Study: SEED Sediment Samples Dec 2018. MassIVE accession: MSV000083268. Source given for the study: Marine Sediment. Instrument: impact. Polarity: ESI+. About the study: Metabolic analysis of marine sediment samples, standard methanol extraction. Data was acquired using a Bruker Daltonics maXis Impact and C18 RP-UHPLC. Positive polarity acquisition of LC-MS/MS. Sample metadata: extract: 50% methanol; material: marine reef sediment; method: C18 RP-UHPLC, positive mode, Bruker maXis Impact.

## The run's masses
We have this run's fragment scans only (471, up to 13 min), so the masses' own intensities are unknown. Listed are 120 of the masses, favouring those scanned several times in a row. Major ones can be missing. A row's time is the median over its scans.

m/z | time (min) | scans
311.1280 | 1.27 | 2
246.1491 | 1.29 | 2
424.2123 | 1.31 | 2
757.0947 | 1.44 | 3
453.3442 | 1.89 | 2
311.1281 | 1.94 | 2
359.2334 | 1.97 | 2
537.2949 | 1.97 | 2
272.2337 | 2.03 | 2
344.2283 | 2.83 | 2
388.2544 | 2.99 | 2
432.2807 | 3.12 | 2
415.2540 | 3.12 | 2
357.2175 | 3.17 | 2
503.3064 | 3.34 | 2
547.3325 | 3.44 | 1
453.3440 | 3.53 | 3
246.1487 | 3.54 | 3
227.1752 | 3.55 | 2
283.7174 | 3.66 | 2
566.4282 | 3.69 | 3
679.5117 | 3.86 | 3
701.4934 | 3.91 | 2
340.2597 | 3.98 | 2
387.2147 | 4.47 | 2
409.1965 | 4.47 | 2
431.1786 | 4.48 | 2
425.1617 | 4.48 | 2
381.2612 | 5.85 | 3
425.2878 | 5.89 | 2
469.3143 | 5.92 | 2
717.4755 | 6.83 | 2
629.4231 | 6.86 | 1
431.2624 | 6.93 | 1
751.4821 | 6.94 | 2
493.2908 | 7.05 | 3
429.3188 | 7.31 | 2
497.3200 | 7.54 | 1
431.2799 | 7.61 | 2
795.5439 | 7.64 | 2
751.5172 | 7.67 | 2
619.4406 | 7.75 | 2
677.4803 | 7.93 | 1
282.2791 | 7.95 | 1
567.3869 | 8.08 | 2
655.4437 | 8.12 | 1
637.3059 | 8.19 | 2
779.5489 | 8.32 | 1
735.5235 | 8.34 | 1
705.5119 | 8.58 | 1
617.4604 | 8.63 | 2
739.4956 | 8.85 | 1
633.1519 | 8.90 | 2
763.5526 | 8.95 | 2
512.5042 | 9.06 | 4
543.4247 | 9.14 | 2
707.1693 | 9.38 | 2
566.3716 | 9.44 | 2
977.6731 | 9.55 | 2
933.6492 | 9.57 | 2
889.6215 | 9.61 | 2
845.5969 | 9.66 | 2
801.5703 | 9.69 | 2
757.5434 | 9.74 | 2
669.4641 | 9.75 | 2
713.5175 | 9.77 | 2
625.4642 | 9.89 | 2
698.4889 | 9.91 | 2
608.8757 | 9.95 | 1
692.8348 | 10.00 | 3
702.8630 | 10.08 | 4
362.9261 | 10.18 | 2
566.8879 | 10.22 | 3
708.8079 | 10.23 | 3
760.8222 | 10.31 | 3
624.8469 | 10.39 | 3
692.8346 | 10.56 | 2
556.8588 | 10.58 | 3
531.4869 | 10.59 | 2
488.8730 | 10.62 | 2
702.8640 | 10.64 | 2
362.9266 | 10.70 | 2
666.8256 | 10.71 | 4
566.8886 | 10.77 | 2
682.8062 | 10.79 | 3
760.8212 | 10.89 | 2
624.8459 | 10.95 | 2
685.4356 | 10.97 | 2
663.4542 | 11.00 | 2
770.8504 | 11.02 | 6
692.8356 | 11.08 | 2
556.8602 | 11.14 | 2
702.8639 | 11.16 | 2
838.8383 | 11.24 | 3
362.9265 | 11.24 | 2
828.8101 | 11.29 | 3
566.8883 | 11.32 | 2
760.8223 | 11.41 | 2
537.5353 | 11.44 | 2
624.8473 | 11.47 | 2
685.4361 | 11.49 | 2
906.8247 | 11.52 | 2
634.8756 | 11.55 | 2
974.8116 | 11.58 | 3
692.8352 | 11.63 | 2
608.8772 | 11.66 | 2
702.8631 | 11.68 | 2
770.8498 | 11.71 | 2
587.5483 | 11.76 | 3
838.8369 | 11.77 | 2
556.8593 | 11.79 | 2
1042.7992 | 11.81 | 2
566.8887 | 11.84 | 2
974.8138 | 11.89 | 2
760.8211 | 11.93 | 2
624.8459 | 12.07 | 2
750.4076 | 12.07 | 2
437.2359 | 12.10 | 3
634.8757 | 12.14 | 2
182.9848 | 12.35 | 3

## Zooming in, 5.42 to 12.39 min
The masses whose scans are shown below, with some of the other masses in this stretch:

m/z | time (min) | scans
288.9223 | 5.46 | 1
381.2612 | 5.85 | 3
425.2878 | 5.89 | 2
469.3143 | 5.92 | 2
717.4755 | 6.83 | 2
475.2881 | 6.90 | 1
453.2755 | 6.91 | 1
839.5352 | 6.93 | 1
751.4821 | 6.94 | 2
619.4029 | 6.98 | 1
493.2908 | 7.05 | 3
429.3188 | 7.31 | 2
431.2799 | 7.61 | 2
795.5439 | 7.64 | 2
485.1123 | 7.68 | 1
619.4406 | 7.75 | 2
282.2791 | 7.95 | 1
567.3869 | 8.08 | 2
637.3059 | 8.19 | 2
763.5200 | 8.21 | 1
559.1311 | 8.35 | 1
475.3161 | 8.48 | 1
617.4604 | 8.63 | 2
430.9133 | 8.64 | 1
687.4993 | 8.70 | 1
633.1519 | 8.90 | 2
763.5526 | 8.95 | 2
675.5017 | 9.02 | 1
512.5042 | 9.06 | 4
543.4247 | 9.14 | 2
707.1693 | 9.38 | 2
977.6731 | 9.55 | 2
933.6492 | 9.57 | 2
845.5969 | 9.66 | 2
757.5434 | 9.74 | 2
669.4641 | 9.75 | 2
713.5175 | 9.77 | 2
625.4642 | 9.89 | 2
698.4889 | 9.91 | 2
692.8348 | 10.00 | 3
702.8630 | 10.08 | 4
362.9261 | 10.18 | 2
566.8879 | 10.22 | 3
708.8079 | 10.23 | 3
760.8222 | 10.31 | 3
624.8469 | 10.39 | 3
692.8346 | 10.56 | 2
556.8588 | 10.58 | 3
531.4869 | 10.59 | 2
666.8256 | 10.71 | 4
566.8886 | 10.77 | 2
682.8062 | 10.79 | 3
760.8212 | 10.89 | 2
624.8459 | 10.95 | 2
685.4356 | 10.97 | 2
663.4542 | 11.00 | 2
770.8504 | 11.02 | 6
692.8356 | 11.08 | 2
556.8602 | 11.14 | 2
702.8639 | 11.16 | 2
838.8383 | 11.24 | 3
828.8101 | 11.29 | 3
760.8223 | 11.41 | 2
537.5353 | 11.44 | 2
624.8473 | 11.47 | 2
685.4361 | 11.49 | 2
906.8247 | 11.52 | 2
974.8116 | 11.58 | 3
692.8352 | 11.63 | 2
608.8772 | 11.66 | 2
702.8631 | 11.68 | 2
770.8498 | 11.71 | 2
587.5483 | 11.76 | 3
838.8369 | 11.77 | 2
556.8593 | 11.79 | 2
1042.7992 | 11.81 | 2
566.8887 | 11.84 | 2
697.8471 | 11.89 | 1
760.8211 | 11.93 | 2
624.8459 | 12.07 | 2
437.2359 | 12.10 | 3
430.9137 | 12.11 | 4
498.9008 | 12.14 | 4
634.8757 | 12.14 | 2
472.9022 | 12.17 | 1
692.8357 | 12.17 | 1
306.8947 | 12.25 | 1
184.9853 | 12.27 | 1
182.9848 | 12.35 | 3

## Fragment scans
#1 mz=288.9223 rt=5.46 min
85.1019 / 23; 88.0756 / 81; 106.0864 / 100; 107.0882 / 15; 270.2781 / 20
Not annotated.

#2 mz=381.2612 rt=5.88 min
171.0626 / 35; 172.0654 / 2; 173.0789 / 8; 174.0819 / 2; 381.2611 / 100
Tentative composition C20H38NaO5+.
Peak assignments:
m/z 171.0626 C6H12NaO4+
m/z 173.0789 C6H14NaO4+
m/z 381.2611 C20H38NaO5+ precursor

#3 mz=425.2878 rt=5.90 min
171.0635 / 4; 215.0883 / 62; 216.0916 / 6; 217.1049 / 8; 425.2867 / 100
C22H42NaO6+; most likely C22H42O6 as [M+Na]+. No structure assigned.
Peak assignments:
m/z 171.0635 C6H12NaO4+
m/z 215.0883 C8H16NaO5+
m/z 217.1049 C8H18NaO5+
m/z 425.2867 C22H42NaO6+ precursor

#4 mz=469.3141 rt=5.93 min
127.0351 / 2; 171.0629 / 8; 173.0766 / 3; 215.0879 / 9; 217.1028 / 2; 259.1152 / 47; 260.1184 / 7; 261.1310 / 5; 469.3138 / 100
Ranked ion formulas (unconfirmed): C24H46NaO7+ 0.28.

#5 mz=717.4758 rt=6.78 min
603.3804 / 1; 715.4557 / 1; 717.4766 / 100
Tentative composition C44H66N2O4P+. This scan alone may not settle the call.

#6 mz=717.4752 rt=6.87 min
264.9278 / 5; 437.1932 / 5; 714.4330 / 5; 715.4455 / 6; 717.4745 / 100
Tentative composition C44H66N2O4P+. This scan alone may not settle the call.

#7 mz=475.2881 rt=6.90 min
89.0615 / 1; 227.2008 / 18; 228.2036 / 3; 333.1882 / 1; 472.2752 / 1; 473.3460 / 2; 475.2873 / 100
Ranked ion formulas (unconfirmed): C28H43O4S+ 0.33.

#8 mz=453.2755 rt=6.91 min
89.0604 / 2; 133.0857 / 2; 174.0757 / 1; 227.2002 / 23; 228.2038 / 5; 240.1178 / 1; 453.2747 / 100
Tentatively Repaglinide, CCOc1cc(CC(=O)NC(CC(C)C)c2ccccc2N2CCCCC2)ccc1C(=O)O (C27H36N2O4, [M+H]+). This scan alone may not settle the call.
Peak assignments:
m/z 174.0757 C7H12NO4+
m/z 227.2002 C14H27O2+
m/z 453.2747 C27H37N2O4+ precursor
Chance of each structure for C27H36N2O4 [M+H]+:
Repaglinide, CCOc1cc(CC(=O)NC(CC(C)C)c2ccccc2N2CCCCC2)ccc1C(=O)O: 0.56
something else: 0.44

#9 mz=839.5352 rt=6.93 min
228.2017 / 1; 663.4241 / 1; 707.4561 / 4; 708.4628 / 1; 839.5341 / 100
[M+Na]+ of C40H80O16; a weak lead is CCCCCCCCCCCC(=O)OCCOCCOCCOCCOCCOCCOCCOCCOCCOCCOCCOCCOCCOCCO or something close to it.
Peak assignments:
m/z 707.4561 C34H68NaO13+
m/z 839.5341 C40H80NaO16+ precursor

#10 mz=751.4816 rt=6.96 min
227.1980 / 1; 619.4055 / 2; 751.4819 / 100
Tentative composition C36H72NaO14+. This scan alone may not settle the call.

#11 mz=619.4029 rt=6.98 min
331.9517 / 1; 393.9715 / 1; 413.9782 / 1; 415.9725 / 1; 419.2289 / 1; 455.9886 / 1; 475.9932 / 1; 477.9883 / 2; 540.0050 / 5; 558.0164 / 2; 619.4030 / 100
Tentative composition C30H60NaO11+.

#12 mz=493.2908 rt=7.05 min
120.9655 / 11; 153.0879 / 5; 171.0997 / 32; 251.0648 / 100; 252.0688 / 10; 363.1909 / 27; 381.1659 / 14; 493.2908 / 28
C22H47NaO8P+; most likely C22H47O8P as [M+Na]+. No structure assigned.
Peak assignments:
m/z 153.0879 C7H14NaO2+
m/z 171.0997 C7H16NaO3+
m/z 251.0648 C7H17NaO6P+
m/z 363.1909 C15H33NaO6P+
m/z 381.1659 C14H31NaO8P+
m/z 493.2908 C22H47NaO8P+ precursor

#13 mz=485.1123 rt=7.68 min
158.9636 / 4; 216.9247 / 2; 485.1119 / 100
The ion is C23H21F3N2NaO3S+. This ion alone may not settle the call.

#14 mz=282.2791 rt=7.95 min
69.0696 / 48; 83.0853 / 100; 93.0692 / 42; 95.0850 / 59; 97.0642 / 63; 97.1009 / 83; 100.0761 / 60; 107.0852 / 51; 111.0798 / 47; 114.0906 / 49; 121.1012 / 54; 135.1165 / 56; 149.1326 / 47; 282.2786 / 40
A weak lead: FA 18:1 amide, C18H35NO, [M+H]+.
Peak assignments:
m/z 69.0696 C5H9+
m/z 83.0853 C6H11+
m/z 93.0692 C7H9+
m/z 95.0850 C7H11+
m/z 97.0642 C6H9O+
m/z 97.1009 C7H13+
m/z 100.0761 C5H10NO+
m/z 107.0852 C8H11+
m/z 111.0798 C7H11O+
m/z 114.0906 C6H12NO+
m/z 121.1012 C9H13+
m/z 135.1165 C10H15+
m/z 149.1326 C11H17+
m/z 282.2786 C18H36NO+ precursor

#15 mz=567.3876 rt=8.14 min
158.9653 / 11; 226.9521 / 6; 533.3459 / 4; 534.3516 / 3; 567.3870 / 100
Tentative composition C30H56NaO8+. This scan alone may not settle the call.

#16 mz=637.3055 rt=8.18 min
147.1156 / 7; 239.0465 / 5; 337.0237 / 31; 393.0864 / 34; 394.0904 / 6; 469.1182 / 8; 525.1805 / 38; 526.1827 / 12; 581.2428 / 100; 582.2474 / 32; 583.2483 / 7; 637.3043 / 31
Tentative composition C33H51O8P2+.
Peak assignments:
m/z 239.0465 C11H12O4P+
m/z 337.0237 C11H15O8P2+
m/z 393.0864 C15H23O8P2+
m/z 469.1182 C21H27O8P2+
m/z 525.1805 C25H35O8P2+
m/z 581.2428 C29H43O8P2+ (C4H8 lost)
m/z 637.3043 C33H51O8P2+ precursor
Chance of each structure for C33H50O8P2 [M+H]+:
CC(C)(C)c1ccc(OP2(=O)OCC3(CO2)COP(=O)(Oc2ccc(C(C)(C)C)cc2C(C)(C)C)OC3)c(C(C)(C)C)c1: 0.47
something else: 0.53

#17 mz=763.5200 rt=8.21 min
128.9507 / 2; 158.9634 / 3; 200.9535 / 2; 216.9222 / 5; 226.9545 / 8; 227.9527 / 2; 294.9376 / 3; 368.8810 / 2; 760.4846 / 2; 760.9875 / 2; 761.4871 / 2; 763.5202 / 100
Tentative composition C38H76NaO13+. This scan alone may not settle the call.

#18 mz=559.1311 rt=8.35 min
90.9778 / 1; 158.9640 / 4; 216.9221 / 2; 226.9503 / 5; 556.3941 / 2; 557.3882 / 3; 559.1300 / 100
Reads as siloxane background ion. This scan alone may not settle the call.

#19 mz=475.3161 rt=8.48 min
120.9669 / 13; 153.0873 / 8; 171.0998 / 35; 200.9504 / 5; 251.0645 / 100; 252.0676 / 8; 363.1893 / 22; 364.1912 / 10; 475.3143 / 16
C23H49NaO6P+; most likely C23H49O6P as [M+Na]+. No structure assigned. Class: Organic phosphoric acids and derivatives.
Peak assignments:
m/z 171.0998 C7H16NaO3+
m/z 251.0645 C7H17NaO6P+
m/z 363.1893 C15H33NaO6P+
m/z 475.3143 C23H49NaO6P+ precursor

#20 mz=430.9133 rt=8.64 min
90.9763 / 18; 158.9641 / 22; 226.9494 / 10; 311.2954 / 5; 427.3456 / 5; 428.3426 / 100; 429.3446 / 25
Reads as salt cluster ion.

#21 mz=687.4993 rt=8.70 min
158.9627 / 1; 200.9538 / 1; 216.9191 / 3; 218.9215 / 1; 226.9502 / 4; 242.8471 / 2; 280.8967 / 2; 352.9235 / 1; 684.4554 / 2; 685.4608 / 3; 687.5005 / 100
Reads as inorganic or metal-containing ion.

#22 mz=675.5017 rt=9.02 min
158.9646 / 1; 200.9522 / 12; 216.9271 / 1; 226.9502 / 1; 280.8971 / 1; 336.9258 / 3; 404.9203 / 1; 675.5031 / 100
Reads as inorganic or metal-containing ion.

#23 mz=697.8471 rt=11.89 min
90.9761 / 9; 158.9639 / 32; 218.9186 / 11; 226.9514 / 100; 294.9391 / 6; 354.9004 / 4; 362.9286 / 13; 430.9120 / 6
Reads as inorganic or metal-containing ion.

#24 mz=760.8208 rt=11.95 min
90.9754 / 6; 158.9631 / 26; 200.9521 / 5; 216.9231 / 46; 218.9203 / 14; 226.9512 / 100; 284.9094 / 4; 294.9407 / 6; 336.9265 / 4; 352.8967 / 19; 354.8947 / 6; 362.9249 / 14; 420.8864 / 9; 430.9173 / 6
Probably not a sample metabolite as such: salt cluster ion, C10H10O20ClNa12+.

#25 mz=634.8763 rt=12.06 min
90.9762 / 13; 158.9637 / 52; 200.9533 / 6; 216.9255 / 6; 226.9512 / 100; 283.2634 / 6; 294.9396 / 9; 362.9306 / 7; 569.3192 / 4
Reads as salt cluster ion.

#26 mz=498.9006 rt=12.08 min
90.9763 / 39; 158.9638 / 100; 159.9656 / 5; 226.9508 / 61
Reads as salt cluster ion.

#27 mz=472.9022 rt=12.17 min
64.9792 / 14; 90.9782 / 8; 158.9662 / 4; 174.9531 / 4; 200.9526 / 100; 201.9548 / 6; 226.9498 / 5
Reads as inorganic or metal-containing ion.

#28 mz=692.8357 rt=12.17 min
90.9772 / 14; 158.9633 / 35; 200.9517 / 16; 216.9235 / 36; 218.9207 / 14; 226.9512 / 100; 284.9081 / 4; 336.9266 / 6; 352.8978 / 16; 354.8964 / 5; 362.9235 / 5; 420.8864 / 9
Reads as inorganic or metal-containing ion.

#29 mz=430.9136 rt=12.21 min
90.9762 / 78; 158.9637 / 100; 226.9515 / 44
Reads as salt cluster ion.

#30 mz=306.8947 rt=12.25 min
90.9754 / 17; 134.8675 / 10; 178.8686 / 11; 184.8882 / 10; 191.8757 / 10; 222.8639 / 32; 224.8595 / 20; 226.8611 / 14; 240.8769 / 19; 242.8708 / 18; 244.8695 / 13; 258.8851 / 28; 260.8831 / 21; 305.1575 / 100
Reads as inorganic or metal-containing ion.

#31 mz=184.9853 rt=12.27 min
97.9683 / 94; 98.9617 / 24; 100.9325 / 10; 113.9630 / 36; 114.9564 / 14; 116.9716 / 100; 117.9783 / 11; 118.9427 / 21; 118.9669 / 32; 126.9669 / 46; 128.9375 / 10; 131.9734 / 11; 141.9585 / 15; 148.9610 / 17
Reads as inorganic or metal-containing ion.

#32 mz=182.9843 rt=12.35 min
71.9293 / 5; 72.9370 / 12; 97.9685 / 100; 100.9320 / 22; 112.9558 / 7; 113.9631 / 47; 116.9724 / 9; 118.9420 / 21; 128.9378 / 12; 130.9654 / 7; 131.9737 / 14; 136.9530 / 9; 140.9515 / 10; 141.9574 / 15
Reads as inorganic or metal-containing ion.

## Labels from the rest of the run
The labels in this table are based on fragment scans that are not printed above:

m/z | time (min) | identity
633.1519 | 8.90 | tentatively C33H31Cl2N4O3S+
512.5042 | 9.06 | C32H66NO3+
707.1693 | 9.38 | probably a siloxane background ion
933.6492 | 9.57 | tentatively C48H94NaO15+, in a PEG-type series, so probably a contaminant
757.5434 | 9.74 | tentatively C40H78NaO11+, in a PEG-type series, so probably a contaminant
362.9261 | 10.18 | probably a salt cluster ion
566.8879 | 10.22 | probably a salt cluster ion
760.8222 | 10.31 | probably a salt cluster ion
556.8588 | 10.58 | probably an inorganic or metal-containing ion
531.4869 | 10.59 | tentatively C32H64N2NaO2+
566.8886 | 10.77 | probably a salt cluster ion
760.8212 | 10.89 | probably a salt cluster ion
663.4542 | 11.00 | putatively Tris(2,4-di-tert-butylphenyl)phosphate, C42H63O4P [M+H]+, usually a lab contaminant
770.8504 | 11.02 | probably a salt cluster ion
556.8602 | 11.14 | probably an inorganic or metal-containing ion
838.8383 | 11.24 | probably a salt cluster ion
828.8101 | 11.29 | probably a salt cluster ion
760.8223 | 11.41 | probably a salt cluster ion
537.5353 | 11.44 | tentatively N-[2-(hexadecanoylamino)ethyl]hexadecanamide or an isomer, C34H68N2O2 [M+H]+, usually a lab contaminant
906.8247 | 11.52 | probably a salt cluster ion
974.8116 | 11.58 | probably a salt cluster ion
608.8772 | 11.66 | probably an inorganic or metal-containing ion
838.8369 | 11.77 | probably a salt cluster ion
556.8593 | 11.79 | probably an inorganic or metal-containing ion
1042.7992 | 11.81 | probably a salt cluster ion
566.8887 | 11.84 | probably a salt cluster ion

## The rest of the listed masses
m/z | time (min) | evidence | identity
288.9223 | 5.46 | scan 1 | unknown
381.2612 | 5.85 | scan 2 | tentatively C20H38NaO5+
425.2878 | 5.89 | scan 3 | probably C22H42O6 [M+Na]+
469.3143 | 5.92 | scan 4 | unknown
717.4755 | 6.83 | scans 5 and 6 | tentatively C44H66N2O4P+
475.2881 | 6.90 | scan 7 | unknown
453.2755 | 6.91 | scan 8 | tentatively Repaglinide, C27H36N2O4 [M+H]+
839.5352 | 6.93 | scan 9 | tentatively CCCCCCCCCCCC(=O)OCCOCCOCCOCCOCCOCCOCCOCCOCCOCCOCCOCCOCCOCCO or an isomer, C40H80O16 [M+Na]+, usually a lab contaminant
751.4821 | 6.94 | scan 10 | tentatively C36H72NaO14+
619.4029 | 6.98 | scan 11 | tentatively C30H60NaO11+
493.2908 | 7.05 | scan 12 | probably C22H47O8P [M+Na]+
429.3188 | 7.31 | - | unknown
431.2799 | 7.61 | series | probably a PEG-type polymer or detergent, in a series with steps of C2H4O
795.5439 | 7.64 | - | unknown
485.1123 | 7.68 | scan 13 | probably C23H21F3N2NaO3S+
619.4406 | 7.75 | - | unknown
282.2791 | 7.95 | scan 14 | tentatively FA 18:1 amide, C18H35NO [M+H]+, usually a lab contaminant
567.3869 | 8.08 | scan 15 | tentatively C30H56NaO8+
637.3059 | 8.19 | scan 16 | tentatively C33H51O8P2+
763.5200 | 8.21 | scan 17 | tentatively C38H76NaO13+
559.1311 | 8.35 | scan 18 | probably a siloxane background ion
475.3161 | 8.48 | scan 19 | probably C23H49O6P [M+Na]+
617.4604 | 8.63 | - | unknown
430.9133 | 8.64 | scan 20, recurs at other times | probably a salt cluster ion (perhaps background, or a peak's tail)
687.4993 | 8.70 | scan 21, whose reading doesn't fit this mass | unknown
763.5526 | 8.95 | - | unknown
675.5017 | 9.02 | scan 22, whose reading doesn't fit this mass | unknown
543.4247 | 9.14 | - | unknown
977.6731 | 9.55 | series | probably a PEG-type polymer or detergent, in a series with steps of C2H4O
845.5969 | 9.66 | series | probably a PEG-type polymer or detergent, in a series with steps of C2H4O
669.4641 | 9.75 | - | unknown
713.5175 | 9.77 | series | probably a PEG-type polymer or detergent, in a series with steps of C2H4O
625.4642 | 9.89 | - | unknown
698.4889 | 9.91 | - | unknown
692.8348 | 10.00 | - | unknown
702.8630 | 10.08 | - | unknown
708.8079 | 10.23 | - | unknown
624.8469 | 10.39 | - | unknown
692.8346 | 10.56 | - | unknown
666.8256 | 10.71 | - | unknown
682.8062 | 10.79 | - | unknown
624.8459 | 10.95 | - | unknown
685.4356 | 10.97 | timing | probably [M+Na]+ of the molecule that gives 663.4542 (putatively Tris(2,4-di-tert-butylphenyl)phosphate), usually a lab contaminant
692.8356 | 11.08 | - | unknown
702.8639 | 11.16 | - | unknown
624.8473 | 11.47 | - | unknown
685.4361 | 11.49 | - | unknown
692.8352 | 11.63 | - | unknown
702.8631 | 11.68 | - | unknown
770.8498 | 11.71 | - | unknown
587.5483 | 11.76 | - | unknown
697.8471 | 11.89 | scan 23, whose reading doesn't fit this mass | unknown
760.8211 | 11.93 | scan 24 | probably a salt cluster ion
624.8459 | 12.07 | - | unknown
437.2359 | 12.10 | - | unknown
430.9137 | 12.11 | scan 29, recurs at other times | probably a salt cluster ion (perhaps background, or a peak's tail)
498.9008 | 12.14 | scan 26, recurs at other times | probably a salt cluster ion (perhaps background, or a peak's tail)
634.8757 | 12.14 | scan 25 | probably a salt cluster ion
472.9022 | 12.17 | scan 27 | probably an inorganic or metal-containing ion
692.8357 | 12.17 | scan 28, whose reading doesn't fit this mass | unknown
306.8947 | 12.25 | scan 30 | probably an inorganic or metal-containing ion
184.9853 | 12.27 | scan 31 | probably an inorganic or metal-containing ion
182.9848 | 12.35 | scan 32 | probably an inorganic or metal-containing ion

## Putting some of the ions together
- At 11.00 min, 2 masses probably come from one molecule, putatively Tris(2,4-di-tert-butylphenyl)phosphate (C42H63O4P), usually a lab contaminant: 663.4542 [M+H]+ and 685.4356 [M+Na]+.